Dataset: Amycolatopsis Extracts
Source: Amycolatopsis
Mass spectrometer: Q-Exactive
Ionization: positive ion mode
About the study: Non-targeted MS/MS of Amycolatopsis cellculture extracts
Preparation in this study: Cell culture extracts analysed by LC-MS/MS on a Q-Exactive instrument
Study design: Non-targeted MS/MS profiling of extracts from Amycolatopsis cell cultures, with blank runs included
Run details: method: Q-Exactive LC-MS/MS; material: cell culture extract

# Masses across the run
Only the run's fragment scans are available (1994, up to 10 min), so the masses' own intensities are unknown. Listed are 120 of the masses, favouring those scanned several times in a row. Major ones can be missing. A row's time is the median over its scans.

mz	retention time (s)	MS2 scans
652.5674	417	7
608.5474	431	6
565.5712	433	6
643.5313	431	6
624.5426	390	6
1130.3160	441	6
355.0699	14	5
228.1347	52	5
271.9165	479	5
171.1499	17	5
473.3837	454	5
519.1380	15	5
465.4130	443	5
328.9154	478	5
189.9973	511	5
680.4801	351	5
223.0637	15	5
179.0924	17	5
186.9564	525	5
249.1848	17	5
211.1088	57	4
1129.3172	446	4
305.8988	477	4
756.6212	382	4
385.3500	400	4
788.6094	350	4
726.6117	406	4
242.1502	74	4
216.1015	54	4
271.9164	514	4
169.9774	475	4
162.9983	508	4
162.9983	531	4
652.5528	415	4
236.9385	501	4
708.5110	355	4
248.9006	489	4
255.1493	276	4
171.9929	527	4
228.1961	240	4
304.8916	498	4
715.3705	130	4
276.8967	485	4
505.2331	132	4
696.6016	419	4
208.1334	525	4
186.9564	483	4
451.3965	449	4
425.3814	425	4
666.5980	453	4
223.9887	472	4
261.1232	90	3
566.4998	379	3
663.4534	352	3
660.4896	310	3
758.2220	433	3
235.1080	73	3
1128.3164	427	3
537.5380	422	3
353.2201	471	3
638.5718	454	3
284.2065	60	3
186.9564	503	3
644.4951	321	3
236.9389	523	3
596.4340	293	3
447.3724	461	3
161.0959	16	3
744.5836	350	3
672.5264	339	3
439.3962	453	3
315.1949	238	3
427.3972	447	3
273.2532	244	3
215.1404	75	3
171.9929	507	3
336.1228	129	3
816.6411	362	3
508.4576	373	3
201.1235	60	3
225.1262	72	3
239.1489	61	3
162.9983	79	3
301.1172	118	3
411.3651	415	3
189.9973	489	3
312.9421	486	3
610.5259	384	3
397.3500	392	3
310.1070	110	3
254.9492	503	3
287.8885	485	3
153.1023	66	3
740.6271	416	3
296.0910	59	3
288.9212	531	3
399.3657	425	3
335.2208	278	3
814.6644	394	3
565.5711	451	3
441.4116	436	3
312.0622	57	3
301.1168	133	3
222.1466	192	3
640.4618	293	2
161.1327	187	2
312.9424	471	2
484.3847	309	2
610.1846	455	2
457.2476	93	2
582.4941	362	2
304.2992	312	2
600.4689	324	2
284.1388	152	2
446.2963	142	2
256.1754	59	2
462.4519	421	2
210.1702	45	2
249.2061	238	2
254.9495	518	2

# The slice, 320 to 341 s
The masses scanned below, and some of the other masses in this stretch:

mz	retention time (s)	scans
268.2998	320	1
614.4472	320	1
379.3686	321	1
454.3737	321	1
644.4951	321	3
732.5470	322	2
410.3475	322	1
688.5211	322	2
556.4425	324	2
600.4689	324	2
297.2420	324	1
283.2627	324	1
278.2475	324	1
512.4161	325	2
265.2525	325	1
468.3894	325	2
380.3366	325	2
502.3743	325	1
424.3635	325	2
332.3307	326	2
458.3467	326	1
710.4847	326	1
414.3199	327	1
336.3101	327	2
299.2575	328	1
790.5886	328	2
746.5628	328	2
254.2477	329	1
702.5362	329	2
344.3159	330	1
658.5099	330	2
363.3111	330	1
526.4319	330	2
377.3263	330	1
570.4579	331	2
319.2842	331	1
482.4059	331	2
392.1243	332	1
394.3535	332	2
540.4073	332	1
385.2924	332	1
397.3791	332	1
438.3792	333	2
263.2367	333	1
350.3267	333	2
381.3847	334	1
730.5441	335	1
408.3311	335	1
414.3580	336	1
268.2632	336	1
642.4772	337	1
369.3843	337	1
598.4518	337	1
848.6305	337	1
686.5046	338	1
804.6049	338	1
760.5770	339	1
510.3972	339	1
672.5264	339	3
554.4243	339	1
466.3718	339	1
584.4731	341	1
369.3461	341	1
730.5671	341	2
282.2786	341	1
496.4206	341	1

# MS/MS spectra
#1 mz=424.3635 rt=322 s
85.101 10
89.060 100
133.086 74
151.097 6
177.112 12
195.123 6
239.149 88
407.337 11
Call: [M+NH4]+ of C22H46O6; probably Laureth-5, CCCCCCCCCCCCOCCOCCOCCOCCOCCO or a near isomer. Confidence 0.81.
Annotated peaks:
85.101 C6H13+
151.097 C6H15O4+
195.123 C8H19O5+
239.149 C10H23O6+ (C12H27N lost)
407.337 C22H47O6+ (NH3 lost)

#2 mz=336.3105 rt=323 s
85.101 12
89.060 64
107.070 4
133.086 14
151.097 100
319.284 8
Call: [M+NH4]+ of C18H38O4; probably Triethylene Glycol Monododecyl Ether, CCCCCCCCCCCCOCCOCCOCCO or a near isomer. Confidence 0.72.
Annotated peaks:
85.101 C6H13+
151.097 C6H15O4+ (C12H27N lost)
319.284 C18H39O4+ (NH3 lost)

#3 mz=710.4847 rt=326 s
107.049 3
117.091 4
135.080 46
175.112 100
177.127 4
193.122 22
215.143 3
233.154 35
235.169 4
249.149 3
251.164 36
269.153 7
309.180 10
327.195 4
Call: [M+NH4]+ of C39H64O10; a weak lead is CCC(c1ccc(OCC(C)OCC(C)OCC(C)OCC(C)O)cc1)c1ccc(OCC(C)OCC(C)OCC(C)OCC(C)O)cc1 or something close to it. Confidence 0.50.
Annotated peaks:
135.080 C9H11O+
175.112 C12H15O+
177.127 C12H17O+
193.122 C12H17O2+
233.154 C15H21O2+
235.169 C15H23O2+
251.164 C15H23O3+
269.153 C18H21O2+
327.195 C21H27O3+

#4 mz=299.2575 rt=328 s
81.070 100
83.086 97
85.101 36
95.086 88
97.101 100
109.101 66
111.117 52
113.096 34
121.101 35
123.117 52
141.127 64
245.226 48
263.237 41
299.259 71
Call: Ion formula C18H35O3+; adduct and structure open. Confidence 1.00.
Annotated peaks:
81.070 C6H9+
83.086 C6H11+
85.101 C6H13+
95.086 C7H11+
97.101 C7H13+
109.101 C8H13+ (C10H22O3 lost)
111.117 C8H15+ (C10H20O3 lost)
113.096 C7H13O+ (C11H22O2 lost)
121.101 C9H13+
123.117 C9H15+ (C9H20O3 lost)
141.127 C9H17O+ (C9H18O2 lost)
245.226 C18H29+ (3 H2O lost)
263.237 C18H31O+ (2 H2O lost)
299.259 C18H35O3+ precursor

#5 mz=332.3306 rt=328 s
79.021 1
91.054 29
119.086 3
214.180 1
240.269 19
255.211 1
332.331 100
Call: [M]+ of C23H42N: Benzyl-dimethyl-tetradecylammonium, CCCCCCCCCCCCCC[N+](C)(C)Cc1ccccc1, or an isomer much like it. Confidence 0.98. Likely class: Benzene and substituted derivatives.
Annotated peaks:
91.054 C7H7+
119.086 C9H11+
240.269 C16H34N+ (C7H8 lost)
332.331 C23H42N+ precursor

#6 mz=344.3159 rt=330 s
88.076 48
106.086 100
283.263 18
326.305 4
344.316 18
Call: [M+H]+ of C20H41NO3; probably N,N-bis(2-hydroxyethyl)hexadecanamide, CCCCCCCCCCCCCCCC(=O)N(CCO)CCO or a near isomer. Confidence 0.78.
Annotated peaks:
88.076 C4H10NO+
106.086 C4H12NO2+
283.263 C18H35O2+ (C2H7NO lost)
344.316 C20H42NO3+ precursor

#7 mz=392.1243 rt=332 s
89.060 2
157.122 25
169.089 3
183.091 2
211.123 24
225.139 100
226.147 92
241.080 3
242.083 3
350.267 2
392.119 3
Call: Candidate ion formulas, none certain: C21H18N3O5+, score 0.48. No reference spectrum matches.

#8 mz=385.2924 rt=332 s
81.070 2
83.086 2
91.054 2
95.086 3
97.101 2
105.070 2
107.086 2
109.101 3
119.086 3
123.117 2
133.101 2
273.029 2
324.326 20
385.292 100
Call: Ion formula C20H42NaO5+; adduct and structure open. Another ion of the same compound would help confirm this.

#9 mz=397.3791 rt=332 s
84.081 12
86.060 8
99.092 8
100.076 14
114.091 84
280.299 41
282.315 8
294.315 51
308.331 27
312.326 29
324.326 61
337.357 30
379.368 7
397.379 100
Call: Ion formula C24H49N2O2+; adduct and structure open. Confidence 0.99.
Annotated peaks:
84.081 C5H10N+
86.060 C4H8NO+
99.092 C5H11N2+
100.076 C5H10NO+
114.091 C6H12NO+
280.299 C19H38N+ (C5H11NO2 lost)
282.315 C19H40N+ (C5H9NO2 lost)
294.315 C20H40N+ (C4H9NO2 lost)
308.331 C21H42N+ (C3H7NO2 lost)
312.326 C20H42NO+ (C4H7NO lost)
324.326 C21H42NO+ (C3H7NO lost)
337.357 C22H45N2+ (C2H4O2 lost)
379.368 C24H47N2O+ (H2O lost)
397.379 C24H49N2O2+ precursor

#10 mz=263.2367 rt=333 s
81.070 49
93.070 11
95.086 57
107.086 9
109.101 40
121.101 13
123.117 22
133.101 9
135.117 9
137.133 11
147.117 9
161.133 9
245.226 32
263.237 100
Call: Ion formula C18H31O+; adduct and structure open. Confidence 1.00. Likely class: Fatty Acyls.
Annotated peaks:
81.070 C6H9+ (C12H22O lost)
93.070 C7H9+ (C11H22O lost)
95.086 C7H11+ (C11H20O lost)
107.086 C8H11+ (C10H20O lost)
109.101 C8H13+ (C10H18O lost)
121.101 C9H13+ (C9H18O lost)
123.117 C9H15+ (C9H16O lost)
133.101 C10H13+ (C8H18O lost)
135.117 C10H15+ (C8H16O lost)
137.133 C10H17+ (C8H14O lost)
147.117 C11H15+ (C7H16O lost)
161.133 C12H17+ (C6H14O lost)
245.226 C18H29+ (H2O lost)
263.237 C18H31O+ precursor

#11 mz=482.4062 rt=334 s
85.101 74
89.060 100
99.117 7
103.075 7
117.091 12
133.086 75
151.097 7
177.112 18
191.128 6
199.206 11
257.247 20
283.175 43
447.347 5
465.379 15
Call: Likely formula C25H52O7 ([M+NH4]+, ion C25H56NO7+). Confidence 0.97.
Annotated peaks:
85.101 C6H13+
99.117 C7H15+
103.075 C5H11O2+
117.091 C6H13O2+
151.097 C6H15O4+
191.128 C9H19O4+
199.206 C13H27O+
257.247 C16H33O2+
283.175 C12H27O7+ (C13H29N lost)
465.379 C25H53O7+ (NH3 lost)

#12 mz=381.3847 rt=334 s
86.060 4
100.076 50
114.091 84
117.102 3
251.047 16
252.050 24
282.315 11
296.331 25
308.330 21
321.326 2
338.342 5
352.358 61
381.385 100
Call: Ion formula probably C24H49N2O+. Confidence 0.67.
Annotated peaks:
86.060 C4H8NO+
100.076 C5H10NO+
114.091 C6H12NO+
282.315 C19H40N+ (C5H9NO lost)
296.331 C20H42N+ (C4H7NO lost)
308.330 C21H42N+ (C3H7NO lost)
338.342 C22H44NO+ (C2H5N lost)
352.358 C23H46NO+ (CH3N lost)
381.385 C24H49N2O+ precursor

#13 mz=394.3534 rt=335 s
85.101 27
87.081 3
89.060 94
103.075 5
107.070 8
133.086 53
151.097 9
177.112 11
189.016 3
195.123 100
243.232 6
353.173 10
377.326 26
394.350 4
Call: Likely formula C21H44O5 ([M+NH4]+, ion C21H48NO5+). Confidence 0.95. Likely class: Organooxygen compounds.
Chance of each structure for C21H44O5 [M+NH4]+:
2-[2-[2-(2-tridecoxyethoxy)ethoxy]ethoxy]ethanol, CCCCCCCCCCCCCOCCOCCOCCOCCO 0.13
2-[2-[2-(2-tridecan-7-yloxyethoxy)ethoxy]ethoxy]ethanol, CCCCCCC(CCCCCC)OCCOCCOCCOCCO 0.06
CCCCCCCCCCCC(C)OCCOCCOCCOCCO (in silico) 0.04
other 0.77
Annotated peaks:
85.101 C6H13+
103.075 C5H11O2+
107.070 C4H11O3+
151.097 C6H15O4+
195.123 C8H19O5+ (C13H29N lost)
377.326 C21H45O5+ (NH3 lost)
394.350 C21H48NO5+ precursor

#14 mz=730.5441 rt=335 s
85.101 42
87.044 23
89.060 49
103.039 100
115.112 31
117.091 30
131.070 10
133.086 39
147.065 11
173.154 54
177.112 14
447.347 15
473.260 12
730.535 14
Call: Low-mass fragments fit 103.039 C4H7O3+, 89.060 C4H9O2+, 87.044 C4H7O2+, 85.101 C6H13+. Candidate ion formulas, none certain: C40H76NO10+, score 0.34. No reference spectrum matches.

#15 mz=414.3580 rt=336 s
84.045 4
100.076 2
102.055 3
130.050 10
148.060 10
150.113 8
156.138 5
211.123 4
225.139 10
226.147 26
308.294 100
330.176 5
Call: Ion formula probably C24H48NO4+. Confidence 0.81.
Annotated peaks:
84.045 C4H6NO+
130.050 C5H8NO3+
148.060 C5H10NO4+
150.113 C6H16NO3+
156.138 C9H18NO+
308.294 C20H38NO+ (C4H10O3 lost)

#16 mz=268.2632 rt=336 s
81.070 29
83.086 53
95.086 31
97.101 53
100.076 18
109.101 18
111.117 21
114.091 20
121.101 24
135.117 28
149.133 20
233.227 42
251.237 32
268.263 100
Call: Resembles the [M+H]+ spectrum of FA 18:1 amide (m/z 282.2791); the precursor differs by -CH2. Ion C17H34NO+, neutral C17H33NO. Probably one CH2 fewer (demethylated form or lower homolog); the site is not known. The formula is firmer than the structure.
Annotated peaks:
81.070 C6H9+ (C11H25NO lost)
83.086 C6H11+ (C11H23NO lost)
95.086 C7H11+ (C10H23NO lost)
97.101 C7H13+ (C10H21NO lost)
100.076 C5H10NO+ (C12H24 lost)
109.101 C8H13+ (C9H21NO lost)
111.117 C8H15+ (C9H19NO lost)
114.091 C6H12NO+ (C11H22 lost)
121.101 C9H13+
135.117 C10H15+
233.227 C17H29+ (H2O + NH3 lost)
251.237 C17H31O+ (NH3 lost)
268.263 C17H34NO+ precursor

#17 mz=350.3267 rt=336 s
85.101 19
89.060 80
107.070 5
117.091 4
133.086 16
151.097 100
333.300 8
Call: Likely formula C19H40O4 ([M+NH4]+, ion C19H44NO4+). Confidence 0.94.
Chance of each structure for C19H40O4 [M+NH4]+:
2-[2-(2-tridecoxyethoxy)ethoxy]ethanol, CCCCCCCCCCCCCOCCOCCOCCO 0.50
2-[2-(2-tridecan-2-yloxyethoxy)ethoxy]ethanol, CCCCCCCCCCCC(C)OCCOCCOCCO 0.09
other 0.41
Annotated peaks:
85.101 C6H13+
107.070 C4H11O3+
117.091 C6H13O2+
151.097 C6H15O4+ (C13H29N lost)
333.300 C19H41O4+ (NH3 lost)

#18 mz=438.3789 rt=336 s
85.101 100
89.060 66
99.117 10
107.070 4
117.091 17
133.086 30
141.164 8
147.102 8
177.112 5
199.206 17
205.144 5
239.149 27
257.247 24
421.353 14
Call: [M+NH4]+ of C23H48O6; a weak lead is 2-[2-[2-[2-(2-tridecoxyethoxy)ethoxy]ethoxy]ethoxy]ethanol, CCCCCCCCCCCCCOCCOCCOCCOCCOCCO or something close to it. Confidence 0.52.
Chance of each structure for C23H48O6 [M+NH4]+:
2-[2-[2-[2-(2-tridecoxyethoxy)ethoxy]ethoxy]ethoxy]ethanol, CCCCCCCCCCCCCOCCOCCOCCOCCOCCO 0.29
other 0.71
Annotated peaks:
85.101 C6H13+
99.117 C7H15+
107.070 C4H11O3+
117.091 C6H13O2+
141.164 C10H21+
147.102 C7H15O3+
199.206 C13H27O+
205.144 C10H21O4+
239.149 C10H23O6+ (C13H29N lost)
421.353 C23H49O6+ (NH3 lost)

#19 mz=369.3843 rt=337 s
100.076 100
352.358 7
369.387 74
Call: Likely formula C23H48N2O ([M+H]+, ion C23H49N2O+). Confidence 0.88.
Chance of each structure for C23H48N2O [M+H]+:
CCCCCCCCCCCCCCCCCCNCCCNC(C)=O (in silico) 0.15
other 0.85
Annotated peaks:
100.076 C5H10NO+
352.358 C23H46NO+ (NH3 lost)
369.387 C23H49N2O+ precursor

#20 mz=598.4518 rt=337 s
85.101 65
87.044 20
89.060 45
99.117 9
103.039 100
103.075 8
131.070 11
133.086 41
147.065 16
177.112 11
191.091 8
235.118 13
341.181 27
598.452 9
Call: [M+NH4]+ of C30H60O10; a weak lead is CCCCCCCCCCCCCCOCCOCCOCCOCCOCCOCCOCCOCC(=O)O or something close to it. Confidence 0.59.
Annotated peaks:
85.101 C6H13+
87.044 C4H7O2+
89.060 C4H9O2+
99.117 C7H15+
103.039 C4H7O3+
103.075 C5H11O2+
131.070 C6H11O3+
133.086 C6H13O3+
147.065 C6H11O4+
177.112 C8H17O4+
191.091 C8H15O5+
235.118 C10H19O6+
341.181 C14H29O9+
598.452 C30H64NO10+ precursor

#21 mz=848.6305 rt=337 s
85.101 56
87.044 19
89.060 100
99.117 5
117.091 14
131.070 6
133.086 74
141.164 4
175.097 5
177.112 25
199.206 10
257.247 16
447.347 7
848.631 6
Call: Likely formula C42H86O15 ([M+NH4]+, ion C42H90NO15+). Confidence 0.92. Likely class: Organooxygen compounds.
Chance of each structure for C42H86O15 [M+NH4]+:
CCCCCCCCCCOCC(C)OCC(C)OCC(C)OCC(C)OCCOCCOCCOCCOCCOCCOCCOCCOCCOCCO (in silico) 0.22
other 0.78
Annotated peaks:
85.101 C6H13+
87.044 C4H7O2+
89.060 C4H9O2+
99.117 C7H15+
117.091 C6H13O2+
131.070 C6H11O3+
133.086 C6H13O3+
141.164 C10H21+
175.097 C8H15O4+
177.112 C8H17O4+
199.206 C13H27O+
257.247 C16H33O2+
447.347 C28H47O4+
848.631 C42H90NO15+ precursor

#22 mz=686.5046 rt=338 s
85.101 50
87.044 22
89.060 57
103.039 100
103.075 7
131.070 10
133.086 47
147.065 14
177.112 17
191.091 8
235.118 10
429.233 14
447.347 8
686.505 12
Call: Likely formula C34H68O12 ([M+NH4]+, ion C34H72NO12+). Confidence 0.91.
Chance of each structure for C34H68O12 [M+NH4]+:
CCCCCCCCCCCCCCOCCOCCOCCOCCOCCOCCOCCOCCOCCOCC(=O)O 0.43
other 0.57
Annotated peaks:
85.101 C6H13+
87.044 C4H7O2+
89.060 C4H9O2+
103.039 C4H7O3+
103.075 C5H11O2+
131.070 C6H11O3+
133.086 C6H13O3+
147.065 C6H11O4+
177.112 C8H17O4+
191.091 C8H15O5+
235.118 C10H19O6+
429.233 C18H37O11+
686.505 C34H72NO12+ precursor

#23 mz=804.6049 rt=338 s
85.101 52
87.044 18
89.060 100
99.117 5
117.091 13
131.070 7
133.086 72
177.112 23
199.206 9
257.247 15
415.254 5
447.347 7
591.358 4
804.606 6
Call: Likely formula C40H82O14 ([M+NH4]+, ion C40H86NO14+). Confidence 0.73. Likely class: Organooxygen compounds.
Chance of each structure for C40H82O14 [M+NH4]+:
CCCCCCCCCCOCC(C)OCC(C)OCC(C)OCC(C)OCCOCCOCCOCCOCCOCCOCCOCCOCCO (in silico) 0.22
other 0.78
Annotated peaks:
85.101 C6H13+
87.044 C4H7O2+
89.060 C4H9O2+
99.117 C7H15+
117.091 C6H13O2+
131.070 C6H11O3+
133.086 C6H13O3+
177.112 C8H17O4+
199.206 C13H27O+
257.247 C16H33O2+
415.254 C18H39O10+
591.358 C26H55O14+
804.606 C40H86NO14+ precursor

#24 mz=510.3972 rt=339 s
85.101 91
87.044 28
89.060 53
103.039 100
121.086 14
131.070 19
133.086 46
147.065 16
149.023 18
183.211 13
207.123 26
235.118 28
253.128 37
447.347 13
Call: Likely formula C26H52O8 ([M+NH4]+, ion C26H56NO8+). Confidence 0.89.
Chance of each structure for C26H52O8 [M+NH4]+:
CCCCCCCCCCCCCCOCCOCCOCCOCCOCCOCC(=O)O 0.13
other 0.87
Annotated peaks:
85.101 C6H13+
87.044 C4H7O2+
89.060 C4H9O2+
103.039 C4H7O3+
121.086 C5H13O3+
131.070 C6H11O3+
133.086 C6H13O3+
147.065 C6H11O4+
149.023 C8H5O3+
183.211 C13H27+
207.123 C9H19O5+
235.118 C10H19O6+
253.128 C10H21O7+

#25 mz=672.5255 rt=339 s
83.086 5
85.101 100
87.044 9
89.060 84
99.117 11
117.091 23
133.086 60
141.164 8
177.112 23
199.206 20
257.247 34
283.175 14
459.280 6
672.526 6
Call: Likely formula C34H70O11 ([M+NH4]+, ion C34H74NO11+). Confidence 0.92. Likely class: Organooxygen compounds.
Annotated peaks:
83.086 C6H11+
85.101 C6H13+
87.044 C4H7O2+
89.060 C4H9O2+
99.117 C7H15+
117.091 C6H13O2+
133.086 C6H13O3+
141.164 C10H21+
177.112 C8H17O4+
199.206 C13H27O+
257.247 C16H33O2+
283.175 C12H27O7+
459.280 C20H43O11+
672.526 C34H74NO11+ precursor

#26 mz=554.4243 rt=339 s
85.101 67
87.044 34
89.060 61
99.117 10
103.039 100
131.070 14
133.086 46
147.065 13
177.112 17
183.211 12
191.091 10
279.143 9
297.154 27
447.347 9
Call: Likely formula C28H56O9 ([M+NH4]+, ion C28H60NO9+). Confidence 0.76.
Chance of each structure for C28H56O9 [M+NH4]+:
CCCCCCCCCCCCCCOCCOCCOCCOCCOCCOCCOCC(=O)O 0.36
CCCCCCCCCCCCC(C)OCCOCCOCCOCCOCCOCCOCC(=O)O 0.10
other 0.54
Annotated peaks:
85.101 C6H13+
87.044 C4H7O2+
89.060 C4H9O2+
99.117 C7H15+
103.039 C4H7O3+
131.070 C6H11O3+
133.086 C6H13O3+
147.065 C6H11O4+
177.112 C8H17O4+
183.211 C13H27+
191.091 C8H15O5+
279.143 C12H23O7+
297.154 C12H25O8+

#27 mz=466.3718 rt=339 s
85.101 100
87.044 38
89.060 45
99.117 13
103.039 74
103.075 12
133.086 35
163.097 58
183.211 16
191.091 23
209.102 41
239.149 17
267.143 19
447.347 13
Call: Ion formula probably C24H52NO7+. Confidence 0.52.
Chance of each structure for C24H48O7 [M+NH4]+:
CCCCCCCCCCCCCCOCCOCCOCCOCCOCC(=O)O 0.31
other 0.69
Annotated peaks:
85.101 C6H13+
87.044 C4H7O2+
99.117 C7H15+
103.039 C4H7O3+
103.075 C5H11O2+
163.097 C7H15O4+
183.211 C13H27+
191.091 C8H15O5+
209.102 C8H17O6+
239.149 C10H23O6+
267.143 C11H23O7+ (C13H29N lost)

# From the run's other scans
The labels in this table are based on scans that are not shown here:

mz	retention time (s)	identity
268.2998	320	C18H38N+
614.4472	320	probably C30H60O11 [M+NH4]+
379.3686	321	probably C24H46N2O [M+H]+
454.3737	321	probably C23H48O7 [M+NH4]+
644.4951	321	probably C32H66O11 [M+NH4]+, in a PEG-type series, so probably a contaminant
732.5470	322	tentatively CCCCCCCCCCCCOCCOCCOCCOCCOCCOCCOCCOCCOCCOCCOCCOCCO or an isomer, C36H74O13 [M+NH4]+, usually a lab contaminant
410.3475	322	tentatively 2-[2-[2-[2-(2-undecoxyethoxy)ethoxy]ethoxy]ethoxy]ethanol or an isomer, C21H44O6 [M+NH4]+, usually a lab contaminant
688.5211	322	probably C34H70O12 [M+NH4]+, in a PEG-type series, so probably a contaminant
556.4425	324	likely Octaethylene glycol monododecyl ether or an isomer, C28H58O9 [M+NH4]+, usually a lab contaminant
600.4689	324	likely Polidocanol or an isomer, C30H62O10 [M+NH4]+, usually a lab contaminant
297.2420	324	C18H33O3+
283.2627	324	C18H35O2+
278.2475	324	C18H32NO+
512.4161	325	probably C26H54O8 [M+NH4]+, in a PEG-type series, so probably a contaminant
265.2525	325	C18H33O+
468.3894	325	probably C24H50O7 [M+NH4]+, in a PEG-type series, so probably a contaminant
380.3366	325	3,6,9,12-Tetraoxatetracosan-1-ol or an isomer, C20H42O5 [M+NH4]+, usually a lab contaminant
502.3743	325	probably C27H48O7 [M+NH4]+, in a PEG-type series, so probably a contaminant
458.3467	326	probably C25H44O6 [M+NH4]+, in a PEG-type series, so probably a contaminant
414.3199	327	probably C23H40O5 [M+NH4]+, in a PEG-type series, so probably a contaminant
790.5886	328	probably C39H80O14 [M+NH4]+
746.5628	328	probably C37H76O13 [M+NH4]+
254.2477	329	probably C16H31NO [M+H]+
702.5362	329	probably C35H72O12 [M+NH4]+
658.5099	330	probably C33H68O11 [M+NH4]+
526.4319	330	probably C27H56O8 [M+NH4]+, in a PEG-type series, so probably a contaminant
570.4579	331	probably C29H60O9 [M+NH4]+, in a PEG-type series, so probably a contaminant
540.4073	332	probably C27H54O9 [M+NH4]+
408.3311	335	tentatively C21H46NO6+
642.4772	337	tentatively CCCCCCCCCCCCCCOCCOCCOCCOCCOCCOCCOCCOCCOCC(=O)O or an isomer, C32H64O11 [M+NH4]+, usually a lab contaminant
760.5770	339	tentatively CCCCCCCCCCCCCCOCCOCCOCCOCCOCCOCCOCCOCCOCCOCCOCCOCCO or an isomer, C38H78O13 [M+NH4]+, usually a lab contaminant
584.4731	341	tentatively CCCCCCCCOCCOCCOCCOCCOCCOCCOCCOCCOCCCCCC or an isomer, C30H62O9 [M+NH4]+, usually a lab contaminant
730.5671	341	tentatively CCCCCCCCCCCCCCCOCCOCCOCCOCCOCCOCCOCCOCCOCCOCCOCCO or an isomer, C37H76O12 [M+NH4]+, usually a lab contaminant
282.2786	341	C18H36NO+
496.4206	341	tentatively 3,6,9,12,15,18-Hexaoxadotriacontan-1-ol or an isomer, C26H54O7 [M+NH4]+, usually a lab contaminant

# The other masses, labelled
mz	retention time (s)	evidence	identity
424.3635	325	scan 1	likely Laureth-5 or an isomer, C22H46O6 [M+NH4]+, usually a lab contaminant
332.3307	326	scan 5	Benzyl-dimethyl-tetradecylammonium or an isomer, C23H42N [M]+, usually a lab contaminant
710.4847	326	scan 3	tentatively CCC(c1ccc(OCC(C)OCC(C)OCC(C)OCC(C)O)cc1)c1ccc(OCC(C)OCC(C)OCC(C)OCC(C)O)cc1 or an isomer, C39H64O10 [M+NH4]+
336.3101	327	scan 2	likely Triethylene Glycol Monododecyl Ether or an isomer, C18H38O4 [M+NH4]+, usually a lab contaminant
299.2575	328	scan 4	C18H35O3+
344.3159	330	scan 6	likely N,N-bis(2-hydroxyethyl)hexadecanamide or an isomer, C20H41NO3 [M+H]+, usually a lab contaminant
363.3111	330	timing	probably [M+H]+ of the molecule that gives 380.3366 (3,6,9,12-Tetraoxatetracosan-1-ol or an isomer), usually a lab contaminant
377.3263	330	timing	probably [M+H]+ of the molecule that gives 394.3535 (C21H44O5), in a PEG-type series, so probably a contaminant
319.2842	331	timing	probably [M+H]+ of the molecule that gives 336.3101 (likely Triethylene Glycol Monododecyl Ether or an isomer), usually a lab contaminant
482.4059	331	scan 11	probably C25H52O7 [M+NH4]+, in a PEG-type series, so probably a contaminant
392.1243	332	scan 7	not assigned
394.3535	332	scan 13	probably C21H44O5 [M+NH4]+, in a PEG-type series, so probably a contaminant
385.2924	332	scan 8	probably C20H42NaO5+
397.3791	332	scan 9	C24H49N2O2+
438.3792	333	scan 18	tentatively 2-[2-[2-[2-(2-tridecoxyethoxy)ethoxy]ethoxy]ethoxy]ethanol or an isomer, C23H48O6 [M+NH4]+, usually a lab contaminant
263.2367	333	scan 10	C18H31O+
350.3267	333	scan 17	probably C19H40O4 [M+NH4]+, in a PEG-type series, so probably a contaminant
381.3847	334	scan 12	tentatively C24H49N2O+
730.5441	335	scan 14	not assigned
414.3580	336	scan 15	tentatively C24H48NO4+
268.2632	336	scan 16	probably C17H33NO [M+H]+
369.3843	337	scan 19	probably C23H48N2O [M+H]+
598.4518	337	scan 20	tentatively CCCCCCCCCCCCCCOCCOCCOCCOCCOCCOCCOCCOCC(=O)O or an isomer, C30H60O10 [M+NH4]+, usually a lab contaminant
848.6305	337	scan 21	probably C42H86O15 [M+NH4]+, in a PEG-type series, so probably a contaminant
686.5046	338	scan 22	probably C34H68O12 [M+NH4]+, in a PEG-type series, so probably a contaminant
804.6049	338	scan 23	probably C40H82O14 [M+NH4]+, in a PEG-type series, so probably a contaminant
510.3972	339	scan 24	probably C26H52O8 [M+NH4]+, in a PEG-type series, so probably a contaminant
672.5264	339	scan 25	probably C34H70O11 [M+NH4]+, in a PEG-type series, so probably a contaminant
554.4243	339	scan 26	probably C28H56O9 [M+NH4]+, in a PEG-type series, so probably a contaminant
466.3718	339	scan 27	tentatively C24H52NO7+, in a PEG-type series, so probably a contaminant
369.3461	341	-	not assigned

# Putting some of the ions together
- At 325 s, 2 masses probably come from one molecule, 3,6,9,12-Tetraoxatetracosan-1-ol or an isomer (C20H42O5), usually a lab contaminant: 380.3366 [M+NH4]+ and 363.3111 [M+H]+.
- At 327 s, 2 masses probably come from one molecule, likely Triethylene Glycol Monododecyl Ether or an isomer (C18H38O4), usually a lab contaminant: 336.3101 [M+NH4]+ and 319.2842 [M+H]+.
- At 332 s, 2 masses probably come from one molecule, C21H44O5, in a PEG-type series, so probably a contaminant: 394.3535 [M+NH4]+ and 377.3263 [M+H]+.